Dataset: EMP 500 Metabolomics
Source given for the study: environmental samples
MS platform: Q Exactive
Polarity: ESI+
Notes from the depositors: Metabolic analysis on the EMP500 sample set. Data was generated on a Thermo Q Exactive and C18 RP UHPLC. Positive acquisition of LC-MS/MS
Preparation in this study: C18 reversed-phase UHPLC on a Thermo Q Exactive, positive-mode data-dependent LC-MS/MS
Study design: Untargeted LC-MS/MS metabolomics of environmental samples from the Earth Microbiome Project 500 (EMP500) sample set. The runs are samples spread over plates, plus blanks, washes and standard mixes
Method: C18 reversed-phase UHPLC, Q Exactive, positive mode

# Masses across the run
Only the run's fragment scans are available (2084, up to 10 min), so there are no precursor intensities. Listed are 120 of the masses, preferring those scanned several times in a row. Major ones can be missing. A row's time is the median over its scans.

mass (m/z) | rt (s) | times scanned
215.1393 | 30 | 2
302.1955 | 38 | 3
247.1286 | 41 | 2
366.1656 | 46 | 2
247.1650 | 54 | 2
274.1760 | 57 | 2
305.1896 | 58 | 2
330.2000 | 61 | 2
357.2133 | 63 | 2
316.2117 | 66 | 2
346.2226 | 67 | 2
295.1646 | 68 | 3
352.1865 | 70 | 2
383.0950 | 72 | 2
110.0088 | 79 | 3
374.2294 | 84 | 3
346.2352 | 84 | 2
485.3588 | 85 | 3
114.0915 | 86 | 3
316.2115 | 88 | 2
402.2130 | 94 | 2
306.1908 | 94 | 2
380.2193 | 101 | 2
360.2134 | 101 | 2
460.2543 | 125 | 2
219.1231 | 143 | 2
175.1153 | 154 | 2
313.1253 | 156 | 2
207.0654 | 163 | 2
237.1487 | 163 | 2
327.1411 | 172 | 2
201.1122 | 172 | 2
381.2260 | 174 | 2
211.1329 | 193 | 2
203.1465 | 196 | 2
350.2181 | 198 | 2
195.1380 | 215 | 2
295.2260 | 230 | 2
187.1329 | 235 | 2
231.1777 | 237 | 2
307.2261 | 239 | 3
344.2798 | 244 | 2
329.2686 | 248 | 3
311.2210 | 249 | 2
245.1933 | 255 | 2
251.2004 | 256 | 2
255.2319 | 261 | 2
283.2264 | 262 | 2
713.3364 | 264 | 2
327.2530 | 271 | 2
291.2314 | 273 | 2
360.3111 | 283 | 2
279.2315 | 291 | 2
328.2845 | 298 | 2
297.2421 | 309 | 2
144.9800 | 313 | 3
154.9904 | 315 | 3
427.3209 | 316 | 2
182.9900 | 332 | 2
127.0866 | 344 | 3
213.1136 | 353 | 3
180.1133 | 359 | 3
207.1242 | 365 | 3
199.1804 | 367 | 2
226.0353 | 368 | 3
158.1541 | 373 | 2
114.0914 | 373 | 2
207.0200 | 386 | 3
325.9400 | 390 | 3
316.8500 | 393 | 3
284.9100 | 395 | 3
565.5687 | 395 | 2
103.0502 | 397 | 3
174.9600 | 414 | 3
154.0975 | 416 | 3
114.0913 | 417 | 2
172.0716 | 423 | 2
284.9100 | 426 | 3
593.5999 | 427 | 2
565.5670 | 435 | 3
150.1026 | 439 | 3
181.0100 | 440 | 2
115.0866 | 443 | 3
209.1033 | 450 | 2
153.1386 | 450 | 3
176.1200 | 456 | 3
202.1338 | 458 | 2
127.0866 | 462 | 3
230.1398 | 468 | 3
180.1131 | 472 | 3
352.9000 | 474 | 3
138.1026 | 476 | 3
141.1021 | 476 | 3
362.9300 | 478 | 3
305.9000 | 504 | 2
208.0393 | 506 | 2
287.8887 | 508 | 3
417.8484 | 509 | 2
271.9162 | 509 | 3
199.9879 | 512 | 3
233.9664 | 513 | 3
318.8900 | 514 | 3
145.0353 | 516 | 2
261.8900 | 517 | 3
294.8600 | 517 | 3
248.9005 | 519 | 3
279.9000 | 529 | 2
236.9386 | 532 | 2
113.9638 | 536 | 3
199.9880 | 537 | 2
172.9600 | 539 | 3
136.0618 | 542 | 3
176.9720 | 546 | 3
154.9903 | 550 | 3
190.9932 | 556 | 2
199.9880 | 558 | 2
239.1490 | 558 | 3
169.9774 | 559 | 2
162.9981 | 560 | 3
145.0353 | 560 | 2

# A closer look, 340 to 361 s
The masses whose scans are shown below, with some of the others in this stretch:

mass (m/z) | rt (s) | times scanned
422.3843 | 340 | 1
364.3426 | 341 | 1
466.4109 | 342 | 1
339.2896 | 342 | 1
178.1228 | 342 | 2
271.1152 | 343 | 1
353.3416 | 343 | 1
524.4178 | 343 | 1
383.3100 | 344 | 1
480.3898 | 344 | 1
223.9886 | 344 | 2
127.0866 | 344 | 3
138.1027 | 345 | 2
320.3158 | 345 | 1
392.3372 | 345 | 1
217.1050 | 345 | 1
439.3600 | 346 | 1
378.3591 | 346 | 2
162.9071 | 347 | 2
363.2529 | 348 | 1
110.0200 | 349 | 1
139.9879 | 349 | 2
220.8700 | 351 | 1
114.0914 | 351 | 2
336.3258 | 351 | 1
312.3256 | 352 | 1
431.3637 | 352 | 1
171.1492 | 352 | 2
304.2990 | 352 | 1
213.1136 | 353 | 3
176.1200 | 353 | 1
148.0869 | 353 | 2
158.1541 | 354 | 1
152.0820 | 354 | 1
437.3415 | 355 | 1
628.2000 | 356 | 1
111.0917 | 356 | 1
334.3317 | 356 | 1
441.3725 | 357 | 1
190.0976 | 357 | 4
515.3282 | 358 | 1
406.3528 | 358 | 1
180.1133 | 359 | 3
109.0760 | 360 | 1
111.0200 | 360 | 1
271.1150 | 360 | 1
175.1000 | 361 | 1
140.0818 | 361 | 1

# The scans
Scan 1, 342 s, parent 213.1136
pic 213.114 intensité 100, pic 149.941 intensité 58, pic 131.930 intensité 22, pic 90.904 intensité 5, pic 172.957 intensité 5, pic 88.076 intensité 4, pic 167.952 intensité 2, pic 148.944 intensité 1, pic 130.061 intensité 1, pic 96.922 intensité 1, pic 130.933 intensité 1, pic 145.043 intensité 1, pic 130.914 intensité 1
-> Likely inorganic or metal-containing ion. Confidence 0.80.

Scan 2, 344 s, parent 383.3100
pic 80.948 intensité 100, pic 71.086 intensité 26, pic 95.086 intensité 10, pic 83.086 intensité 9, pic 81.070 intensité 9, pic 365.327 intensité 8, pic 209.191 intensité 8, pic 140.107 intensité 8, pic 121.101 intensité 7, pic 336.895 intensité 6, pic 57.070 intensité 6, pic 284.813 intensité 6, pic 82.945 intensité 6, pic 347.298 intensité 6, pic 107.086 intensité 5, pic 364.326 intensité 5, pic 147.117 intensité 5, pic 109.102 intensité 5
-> By mass alone: 121.101 C9H13+, 107.086 C8H11+, 95.086 C7H11+, 83.086 C6H11+, 81.070 C6H9+, 71.086 C5H11+, 57.070 C4H9+.

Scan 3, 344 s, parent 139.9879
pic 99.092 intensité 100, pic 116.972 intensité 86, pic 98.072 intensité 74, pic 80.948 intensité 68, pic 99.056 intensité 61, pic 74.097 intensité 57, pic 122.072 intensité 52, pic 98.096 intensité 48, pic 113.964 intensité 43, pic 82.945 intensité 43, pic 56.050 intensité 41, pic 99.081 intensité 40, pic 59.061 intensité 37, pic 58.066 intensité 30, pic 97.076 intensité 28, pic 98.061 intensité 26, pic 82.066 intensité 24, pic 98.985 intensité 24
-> No annotation.

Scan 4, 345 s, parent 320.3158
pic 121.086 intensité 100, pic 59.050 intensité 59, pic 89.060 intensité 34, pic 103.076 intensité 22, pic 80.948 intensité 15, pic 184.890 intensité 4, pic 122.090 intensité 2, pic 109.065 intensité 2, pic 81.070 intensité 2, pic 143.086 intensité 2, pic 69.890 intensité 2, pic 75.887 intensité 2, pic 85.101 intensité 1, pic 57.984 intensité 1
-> [M+NH4]+ of C18H38O3; probably 1-[2-(2-methoxyethoxy)ethoxy]tridecane, CCCCCCCCCCCCCOCCOCCOC or a near isomer. Confidence 0.72. Class: Organooxygen compounds.
Annotated peaks: 59.050 C3H7O+; 103.076 C5H11O2+; 121.086 C5H13O3+ (C13H29N lost)

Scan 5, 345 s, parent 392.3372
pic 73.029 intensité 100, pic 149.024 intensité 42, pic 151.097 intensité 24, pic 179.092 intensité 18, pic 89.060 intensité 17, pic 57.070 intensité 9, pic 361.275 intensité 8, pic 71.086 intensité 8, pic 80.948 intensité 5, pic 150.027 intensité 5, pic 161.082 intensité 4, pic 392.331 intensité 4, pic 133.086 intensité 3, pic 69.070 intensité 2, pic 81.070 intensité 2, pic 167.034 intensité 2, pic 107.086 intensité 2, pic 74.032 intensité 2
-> Ion C21H46NO5+, likely [M+NH4]+ of C21H42O5; structure open. Confidence 0.78.
Ranked candidates for C21H42O5 [M+NH4]+: CCCCCCCCCCCCCCOCCOCCOCCOC=O (in silico) (0.19); none of these (0.81)
Annotated peaks: 57.070 C4H9+; 71.086 C5H11+; 73.029 C3H5O2+; 151.097 C6H15O4+; 161.082 C7H13O4+; 179.092 C7H15O5+

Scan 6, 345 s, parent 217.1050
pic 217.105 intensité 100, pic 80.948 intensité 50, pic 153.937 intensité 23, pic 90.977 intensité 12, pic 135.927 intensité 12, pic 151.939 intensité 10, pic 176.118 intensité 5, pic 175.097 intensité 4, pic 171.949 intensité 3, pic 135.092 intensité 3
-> Likely inorganic or metal-containing ion. Confidence 0.80.

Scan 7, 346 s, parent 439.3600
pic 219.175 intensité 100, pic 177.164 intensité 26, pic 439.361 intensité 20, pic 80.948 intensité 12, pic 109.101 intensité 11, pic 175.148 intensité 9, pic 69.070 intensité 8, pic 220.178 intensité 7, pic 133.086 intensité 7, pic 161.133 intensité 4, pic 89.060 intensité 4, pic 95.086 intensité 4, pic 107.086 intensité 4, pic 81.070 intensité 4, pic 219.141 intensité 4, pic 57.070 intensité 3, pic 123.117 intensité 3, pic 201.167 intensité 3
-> Ion C30H47O2+, likely [M+H]+ of C30H46O2; structure open. Confidence 0.72.
Annotated peaks: 69.070 C5H9+; 81.070 C6H9+; 95.086 C7H11+; 107.086 C8H11+; 109.101 C8H13+; 161.133 C12H17+; 175.148 C13H19+; 177.164 C13H21+; 219.175 C15H23O+; 439.361 C30H47O2+ precursor

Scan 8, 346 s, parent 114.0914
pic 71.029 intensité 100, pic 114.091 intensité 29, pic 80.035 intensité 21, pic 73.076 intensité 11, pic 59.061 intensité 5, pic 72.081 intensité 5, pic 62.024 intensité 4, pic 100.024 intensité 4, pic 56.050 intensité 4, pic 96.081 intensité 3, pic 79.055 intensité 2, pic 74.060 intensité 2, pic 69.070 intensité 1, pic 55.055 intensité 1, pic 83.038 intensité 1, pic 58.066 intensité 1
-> Best ion formula, uncertain: C6H12NO+. Much of the strong signal is not assigned to this ion.

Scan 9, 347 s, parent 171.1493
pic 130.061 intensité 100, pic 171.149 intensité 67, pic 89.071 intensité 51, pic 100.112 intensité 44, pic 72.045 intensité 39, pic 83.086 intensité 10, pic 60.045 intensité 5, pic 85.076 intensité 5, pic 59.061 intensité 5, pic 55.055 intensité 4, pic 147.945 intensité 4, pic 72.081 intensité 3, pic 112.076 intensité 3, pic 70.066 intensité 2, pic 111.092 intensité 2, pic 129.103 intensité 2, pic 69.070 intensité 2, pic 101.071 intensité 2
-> Ion C9H19N2O+, likely [M+H]+ of C9H18N2O; structure open. Confidence 0.90.
Ranked candidates for C9H18N2O [M+H]+: 3-amino-N-cyclohexylpropanamide, NCCC(=O)NC1CCCCC1 (0.21); 3-amino-N-(1-methylcyclopentyl)propanamide, CC1(NC(=O)CCN)CCCC1 (0.05); 2-amino-N-cyclohexylpropanamide, CC(N)C(=O)NC1CCCCC1 (0.03); 3-Cyclohexyl-1,1-dimethylurea, CN(C)C(=O)NC1CCCCC1 (0.03); none of these (0.68)
Annotated peaks: 55.055 C4H7+ (C5H12N2O lost); 59.061 C2H7N2+ (C7H12O lost); 60.045 C2H6NO+ (C7H13N lost); 72.045 C3H6NO+ (C6H13N lost); 83.086 C6H11+ (C3H8N2O lost); 85.076 C4H9N2+ (C5H10O lost); 89.071 C3H9N2O+ (C6H10 lost); 100.112 C6H14N+ (C3H5NO lost); 171.149 C9H19N2O+ precursor

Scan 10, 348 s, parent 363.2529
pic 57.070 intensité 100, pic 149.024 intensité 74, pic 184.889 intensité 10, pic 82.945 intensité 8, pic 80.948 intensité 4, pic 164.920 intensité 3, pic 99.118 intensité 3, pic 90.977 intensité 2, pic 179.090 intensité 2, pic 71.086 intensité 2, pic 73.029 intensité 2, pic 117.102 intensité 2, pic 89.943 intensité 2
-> Best ion formula, uncertain: C22H35O4+. Confidence 0.50.
Ranked candidates for C22H34O4 [M+H]+: Diisoheptyl phthalate, CC(C)CCCCOC(=O)c1ccccc1C(=O)OCCCCC(C)C (0.24); Diheptyl phthalate, CCCCCCCOC(=O)c1ccccc1C(=O)OCCCCCCC (0.07); none of these (0.69)
Annotated peaks: 57.070 C4H9+; 149.024 C8H5O3+

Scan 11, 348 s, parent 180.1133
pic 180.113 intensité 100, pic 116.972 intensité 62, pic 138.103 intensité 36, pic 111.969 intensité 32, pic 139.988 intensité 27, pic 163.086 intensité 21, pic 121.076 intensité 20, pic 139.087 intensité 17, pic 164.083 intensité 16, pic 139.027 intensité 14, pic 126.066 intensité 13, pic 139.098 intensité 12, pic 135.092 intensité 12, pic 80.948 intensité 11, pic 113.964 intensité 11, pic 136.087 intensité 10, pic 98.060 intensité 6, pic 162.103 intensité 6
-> Best ion formula, uncertain: C9H14N3O+. A better scan would help confirm this.

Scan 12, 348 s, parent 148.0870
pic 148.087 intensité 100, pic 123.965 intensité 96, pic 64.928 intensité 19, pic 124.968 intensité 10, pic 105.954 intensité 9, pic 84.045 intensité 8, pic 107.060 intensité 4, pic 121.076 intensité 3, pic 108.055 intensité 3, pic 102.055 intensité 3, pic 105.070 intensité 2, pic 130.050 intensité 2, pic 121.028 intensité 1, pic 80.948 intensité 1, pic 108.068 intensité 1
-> The ion is C8H10N3+. A better scan would help confirm this. Much of the strong signal is not assigned to this ion.

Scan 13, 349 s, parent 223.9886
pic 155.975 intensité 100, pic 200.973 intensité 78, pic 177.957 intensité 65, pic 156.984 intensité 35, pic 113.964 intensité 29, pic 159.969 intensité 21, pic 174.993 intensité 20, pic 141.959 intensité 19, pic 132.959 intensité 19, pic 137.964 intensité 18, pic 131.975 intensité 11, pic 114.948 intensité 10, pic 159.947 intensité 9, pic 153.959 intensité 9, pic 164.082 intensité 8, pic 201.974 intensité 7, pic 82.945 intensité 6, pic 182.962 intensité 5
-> Likely inorganic or metal-containing ion. Confidence 0.80.

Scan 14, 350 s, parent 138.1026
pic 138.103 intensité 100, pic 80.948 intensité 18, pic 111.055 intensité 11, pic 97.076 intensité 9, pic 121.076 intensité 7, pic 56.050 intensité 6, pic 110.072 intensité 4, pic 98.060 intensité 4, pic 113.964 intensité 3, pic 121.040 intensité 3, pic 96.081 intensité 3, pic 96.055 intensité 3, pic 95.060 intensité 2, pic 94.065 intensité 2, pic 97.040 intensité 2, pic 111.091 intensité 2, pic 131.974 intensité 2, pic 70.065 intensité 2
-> Best ion formula, uncertain: C7H12N3+.

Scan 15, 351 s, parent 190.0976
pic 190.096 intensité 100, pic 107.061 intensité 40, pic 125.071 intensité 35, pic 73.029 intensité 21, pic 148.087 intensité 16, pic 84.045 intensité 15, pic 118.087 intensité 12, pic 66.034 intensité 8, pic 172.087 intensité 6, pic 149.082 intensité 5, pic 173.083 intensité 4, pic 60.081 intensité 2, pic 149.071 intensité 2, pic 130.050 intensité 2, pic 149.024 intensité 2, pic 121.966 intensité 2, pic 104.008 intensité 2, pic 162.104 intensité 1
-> Neutral losses: H2O to 172.087, C2H2O to 148.087. By mass alone: 107.061 C6H7N2+, 84.045 C4H6NO+, 66.034 C4H4N+, 60.081 C3H10N+. Possible markers: 84.045 (glutamate or glutamine fragment).

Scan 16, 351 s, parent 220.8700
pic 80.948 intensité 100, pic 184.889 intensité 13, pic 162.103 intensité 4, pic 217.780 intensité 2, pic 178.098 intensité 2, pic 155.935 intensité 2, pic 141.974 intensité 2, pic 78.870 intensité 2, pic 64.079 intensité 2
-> Likely inorganic or metal-containing ion. Confidence 0.80.

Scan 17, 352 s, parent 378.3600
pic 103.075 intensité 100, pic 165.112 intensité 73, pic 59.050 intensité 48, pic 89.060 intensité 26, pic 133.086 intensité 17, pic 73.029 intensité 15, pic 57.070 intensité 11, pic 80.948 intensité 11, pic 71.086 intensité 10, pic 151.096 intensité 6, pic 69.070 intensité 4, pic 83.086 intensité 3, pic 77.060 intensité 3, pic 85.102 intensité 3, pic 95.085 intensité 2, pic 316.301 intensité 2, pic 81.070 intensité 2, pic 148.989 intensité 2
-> Tentatively 1-[2-[2-(2-methoxyethoxy)ethoxy]ethoxy]tetradecane, CCCCCCCCCCCCCCOCCOCCOCCOC or a related isomer (C21H44O4, [M+NH4]+). Confidence 0.63.
Annotated peaks: 57.070 C4H9+; 59.050 C3H7O+; 69.070 C5H9+; 71.086 C5H11+; 73.029 C3H5O2+; 103.075 C5H11O2+; 151.096 C6H15O4+; 165.112 C7H17O4+

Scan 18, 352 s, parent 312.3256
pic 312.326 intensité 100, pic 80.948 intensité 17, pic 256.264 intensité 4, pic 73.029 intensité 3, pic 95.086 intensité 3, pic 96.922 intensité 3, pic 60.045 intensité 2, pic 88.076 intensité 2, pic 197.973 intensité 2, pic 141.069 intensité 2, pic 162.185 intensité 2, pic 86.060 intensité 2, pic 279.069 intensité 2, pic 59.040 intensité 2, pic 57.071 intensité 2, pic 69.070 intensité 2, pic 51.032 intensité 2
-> Ion C20H42NO+, likely [M+H]+ of C20H41NO; structure open.

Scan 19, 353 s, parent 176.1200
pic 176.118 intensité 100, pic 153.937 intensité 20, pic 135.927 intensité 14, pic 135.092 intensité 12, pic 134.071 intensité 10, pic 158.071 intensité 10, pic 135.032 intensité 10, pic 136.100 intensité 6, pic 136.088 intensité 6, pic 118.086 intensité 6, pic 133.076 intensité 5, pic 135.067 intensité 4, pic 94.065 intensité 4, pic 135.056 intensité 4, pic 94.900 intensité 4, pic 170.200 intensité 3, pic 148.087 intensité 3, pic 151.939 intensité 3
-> By mass alone: 135.092 C8H11N2+, 133.076 C8H9N2+, 94.065 C6H8N+.

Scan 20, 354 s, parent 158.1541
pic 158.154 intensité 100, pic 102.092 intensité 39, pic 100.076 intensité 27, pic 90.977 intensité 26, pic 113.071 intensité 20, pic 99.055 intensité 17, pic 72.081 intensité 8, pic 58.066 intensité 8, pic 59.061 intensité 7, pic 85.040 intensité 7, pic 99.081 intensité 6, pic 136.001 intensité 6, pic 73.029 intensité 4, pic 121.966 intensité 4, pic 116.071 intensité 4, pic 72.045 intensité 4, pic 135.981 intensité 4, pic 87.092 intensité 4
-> The ion is C9H20NO+.

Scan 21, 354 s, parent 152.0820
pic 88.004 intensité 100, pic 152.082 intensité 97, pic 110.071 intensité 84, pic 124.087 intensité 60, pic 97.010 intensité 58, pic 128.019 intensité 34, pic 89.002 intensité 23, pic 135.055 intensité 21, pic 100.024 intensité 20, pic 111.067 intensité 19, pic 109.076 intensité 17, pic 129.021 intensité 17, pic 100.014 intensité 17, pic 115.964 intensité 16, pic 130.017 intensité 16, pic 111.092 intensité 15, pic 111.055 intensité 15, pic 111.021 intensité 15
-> Best ion formula, uncertain: C7H10N3O+.

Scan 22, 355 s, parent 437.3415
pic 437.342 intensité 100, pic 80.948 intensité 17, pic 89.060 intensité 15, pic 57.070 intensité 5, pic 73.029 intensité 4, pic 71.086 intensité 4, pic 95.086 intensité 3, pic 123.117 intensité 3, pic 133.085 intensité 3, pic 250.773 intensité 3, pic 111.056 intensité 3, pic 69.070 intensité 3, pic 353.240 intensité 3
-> Best ion formula, uncertain: C30H45O2+. A better scan would help confirm this. Confidence 0.73.
Annotated peaks: 57.070 C4H9+; 69.070 C5H9+; 71.086 C5H11+; 73.029 C3H5O2+; 95.086 C7H11+; 123.117 C9H15+; 437.342 C30H45O2+ precursor

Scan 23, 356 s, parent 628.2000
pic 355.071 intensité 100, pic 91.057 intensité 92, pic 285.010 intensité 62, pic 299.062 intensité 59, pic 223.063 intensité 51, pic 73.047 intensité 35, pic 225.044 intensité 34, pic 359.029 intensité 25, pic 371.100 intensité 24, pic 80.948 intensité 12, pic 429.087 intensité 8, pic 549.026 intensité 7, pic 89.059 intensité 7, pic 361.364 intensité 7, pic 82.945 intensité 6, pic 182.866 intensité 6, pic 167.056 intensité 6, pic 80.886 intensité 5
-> Likely siloxane background ion. Confidence 0.95.

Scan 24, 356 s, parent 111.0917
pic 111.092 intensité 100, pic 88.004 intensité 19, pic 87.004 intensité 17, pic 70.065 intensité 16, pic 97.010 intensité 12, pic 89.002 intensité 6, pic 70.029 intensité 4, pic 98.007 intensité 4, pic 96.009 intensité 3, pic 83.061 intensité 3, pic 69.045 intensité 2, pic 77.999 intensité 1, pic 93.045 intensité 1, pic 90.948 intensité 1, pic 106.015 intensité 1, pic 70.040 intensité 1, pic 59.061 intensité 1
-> The ion is C6H11N2+. A better scan would help confirm this.

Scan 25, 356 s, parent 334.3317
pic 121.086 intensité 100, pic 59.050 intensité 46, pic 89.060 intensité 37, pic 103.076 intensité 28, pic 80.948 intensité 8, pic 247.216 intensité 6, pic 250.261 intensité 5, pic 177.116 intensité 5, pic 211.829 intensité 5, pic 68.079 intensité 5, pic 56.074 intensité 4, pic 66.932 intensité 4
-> Ion C19H44NO3+, likely [M+NH4]+ of C19H40O3; structure open. Confidence 0.76.
Ranked candidates for C19H40O3 [M+NH4]+: CCCCCCCCCCCCCCOCCOCCOC (in silico) (0.21); none of these (0.79)
Annotated peaks: 59.050 C3H7O+; 103.076 C5H11O2+; 121.086 C5H13O3+

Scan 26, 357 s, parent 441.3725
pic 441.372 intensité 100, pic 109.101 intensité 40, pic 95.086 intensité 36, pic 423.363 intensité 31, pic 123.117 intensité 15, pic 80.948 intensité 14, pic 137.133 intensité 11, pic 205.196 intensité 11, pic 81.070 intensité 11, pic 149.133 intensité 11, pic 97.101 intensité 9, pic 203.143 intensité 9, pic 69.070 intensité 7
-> The ion is C30H49O2+. Confidence 1.00.
Annotated peaks: 69.070 C5H9+; 81.070 C6H9+; 95.086 C7H11+; 97.101 C7H13+; 109.101 C8H13+; 123.117 C9H15+; 137.133 C10H17+; 149.133 C11H17+; 203.143 C14H19O+; 205.196 C15H25+; 423.363 C30H47O+ (H2O lost); 441.372 C30H49O2+ precursor

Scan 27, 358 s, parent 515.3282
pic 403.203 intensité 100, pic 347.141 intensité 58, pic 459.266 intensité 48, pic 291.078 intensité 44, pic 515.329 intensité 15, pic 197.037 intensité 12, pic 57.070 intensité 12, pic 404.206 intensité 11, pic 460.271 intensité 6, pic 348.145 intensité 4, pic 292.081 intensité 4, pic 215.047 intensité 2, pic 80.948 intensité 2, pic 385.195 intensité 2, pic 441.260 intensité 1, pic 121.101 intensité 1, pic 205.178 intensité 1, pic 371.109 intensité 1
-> Ion C31H48O4P+, likely [M+H]+ of C31H47O4P; structure open. Confidence 0.82.
Annotated peaks: 57.070 C4H9+; 197.037 C9H10O3P+; 291.078 C15H16O4P+; 347.141 C19H24O4P+ (C12H24 lost); 403.203 C23H32O4P+ (C8H16 lost); 459.266 C27H40O4P+ (C4H8 lost); 515.329 C31H48O4P+ precursor

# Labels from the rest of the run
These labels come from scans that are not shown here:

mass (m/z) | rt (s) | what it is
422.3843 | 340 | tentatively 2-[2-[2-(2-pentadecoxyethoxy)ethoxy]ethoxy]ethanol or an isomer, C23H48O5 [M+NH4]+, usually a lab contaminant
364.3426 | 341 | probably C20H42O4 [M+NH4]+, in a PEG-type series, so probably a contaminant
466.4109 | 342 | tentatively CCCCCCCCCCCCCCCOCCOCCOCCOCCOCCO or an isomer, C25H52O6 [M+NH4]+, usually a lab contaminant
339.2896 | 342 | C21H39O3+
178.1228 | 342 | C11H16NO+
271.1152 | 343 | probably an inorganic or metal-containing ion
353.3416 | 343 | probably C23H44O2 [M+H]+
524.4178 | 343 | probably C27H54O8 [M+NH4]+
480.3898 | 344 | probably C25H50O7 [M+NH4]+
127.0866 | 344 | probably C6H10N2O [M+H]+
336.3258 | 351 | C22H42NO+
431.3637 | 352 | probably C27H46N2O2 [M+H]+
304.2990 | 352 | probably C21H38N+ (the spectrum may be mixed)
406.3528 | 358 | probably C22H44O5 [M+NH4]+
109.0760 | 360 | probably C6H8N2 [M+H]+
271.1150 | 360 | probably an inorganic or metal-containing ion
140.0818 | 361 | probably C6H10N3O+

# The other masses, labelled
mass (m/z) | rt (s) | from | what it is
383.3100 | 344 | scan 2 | unassigned
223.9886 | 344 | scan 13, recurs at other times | probably an inorganic or metal-containing ion (perhaps background, or a peak's tail)
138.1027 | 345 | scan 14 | tentatively C7H12N3+
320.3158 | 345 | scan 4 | likely 1-[2-(2-methoxyethoxy)ethoxy]tridecane or an isomer, C18H38O3 [M+NH4]+, though it lies in a PEG-type series
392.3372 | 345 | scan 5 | probably C21H42O5 [M+NH4]+
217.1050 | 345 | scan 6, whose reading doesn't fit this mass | unassigned
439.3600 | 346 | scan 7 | probably C30H46O2 [M+H]+
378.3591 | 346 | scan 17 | tentatively 1-[2-[2-(2-methoxyethoxy)ethoxy]ethoxy]tetradecane or an isomer, C21H44O4 [M+NH4]+, usually a lab contaminant
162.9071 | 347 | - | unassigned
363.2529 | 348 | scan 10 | tentatively C22H35O4+
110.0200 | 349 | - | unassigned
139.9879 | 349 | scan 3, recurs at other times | unassigned (perhaps background, or a peak's tail)
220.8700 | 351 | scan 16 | probably an inorganic or metal-containing ion
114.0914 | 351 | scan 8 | tentatively C6H12NO+ (the spectrum may be mixed)
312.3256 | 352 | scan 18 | probably C20H41NO [M+H]+
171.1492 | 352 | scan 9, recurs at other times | probably C9H18N2O [M+H]+ (perhaps background, or a peak's tail)
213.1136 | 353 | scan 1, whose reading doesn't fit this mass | unassigned
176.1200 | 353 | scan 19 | unassigned
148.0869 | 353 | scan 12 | probably C8H10N3+ (the spectrum may be mixed)
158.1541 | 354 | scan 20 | probably C9H20NO+
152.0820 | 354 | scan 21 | tentatively C7H10N3O+
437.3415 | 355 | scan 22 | tentatively C30H45O2+
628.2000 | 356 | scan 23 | probably a siloxane background ion
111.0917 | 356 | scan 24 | probably C6H11N2+
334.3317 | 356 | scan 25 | probably C19H40O3 [M+NH4]+
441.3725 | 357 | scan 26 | C30H49O2+
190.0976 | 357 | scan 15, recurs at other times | unassigned (perhaps background, or a peak's tail)
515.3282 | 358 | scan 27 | probably C31H47O4P [M+H]+
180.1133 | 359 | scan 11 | tentatively C9H14N3O+
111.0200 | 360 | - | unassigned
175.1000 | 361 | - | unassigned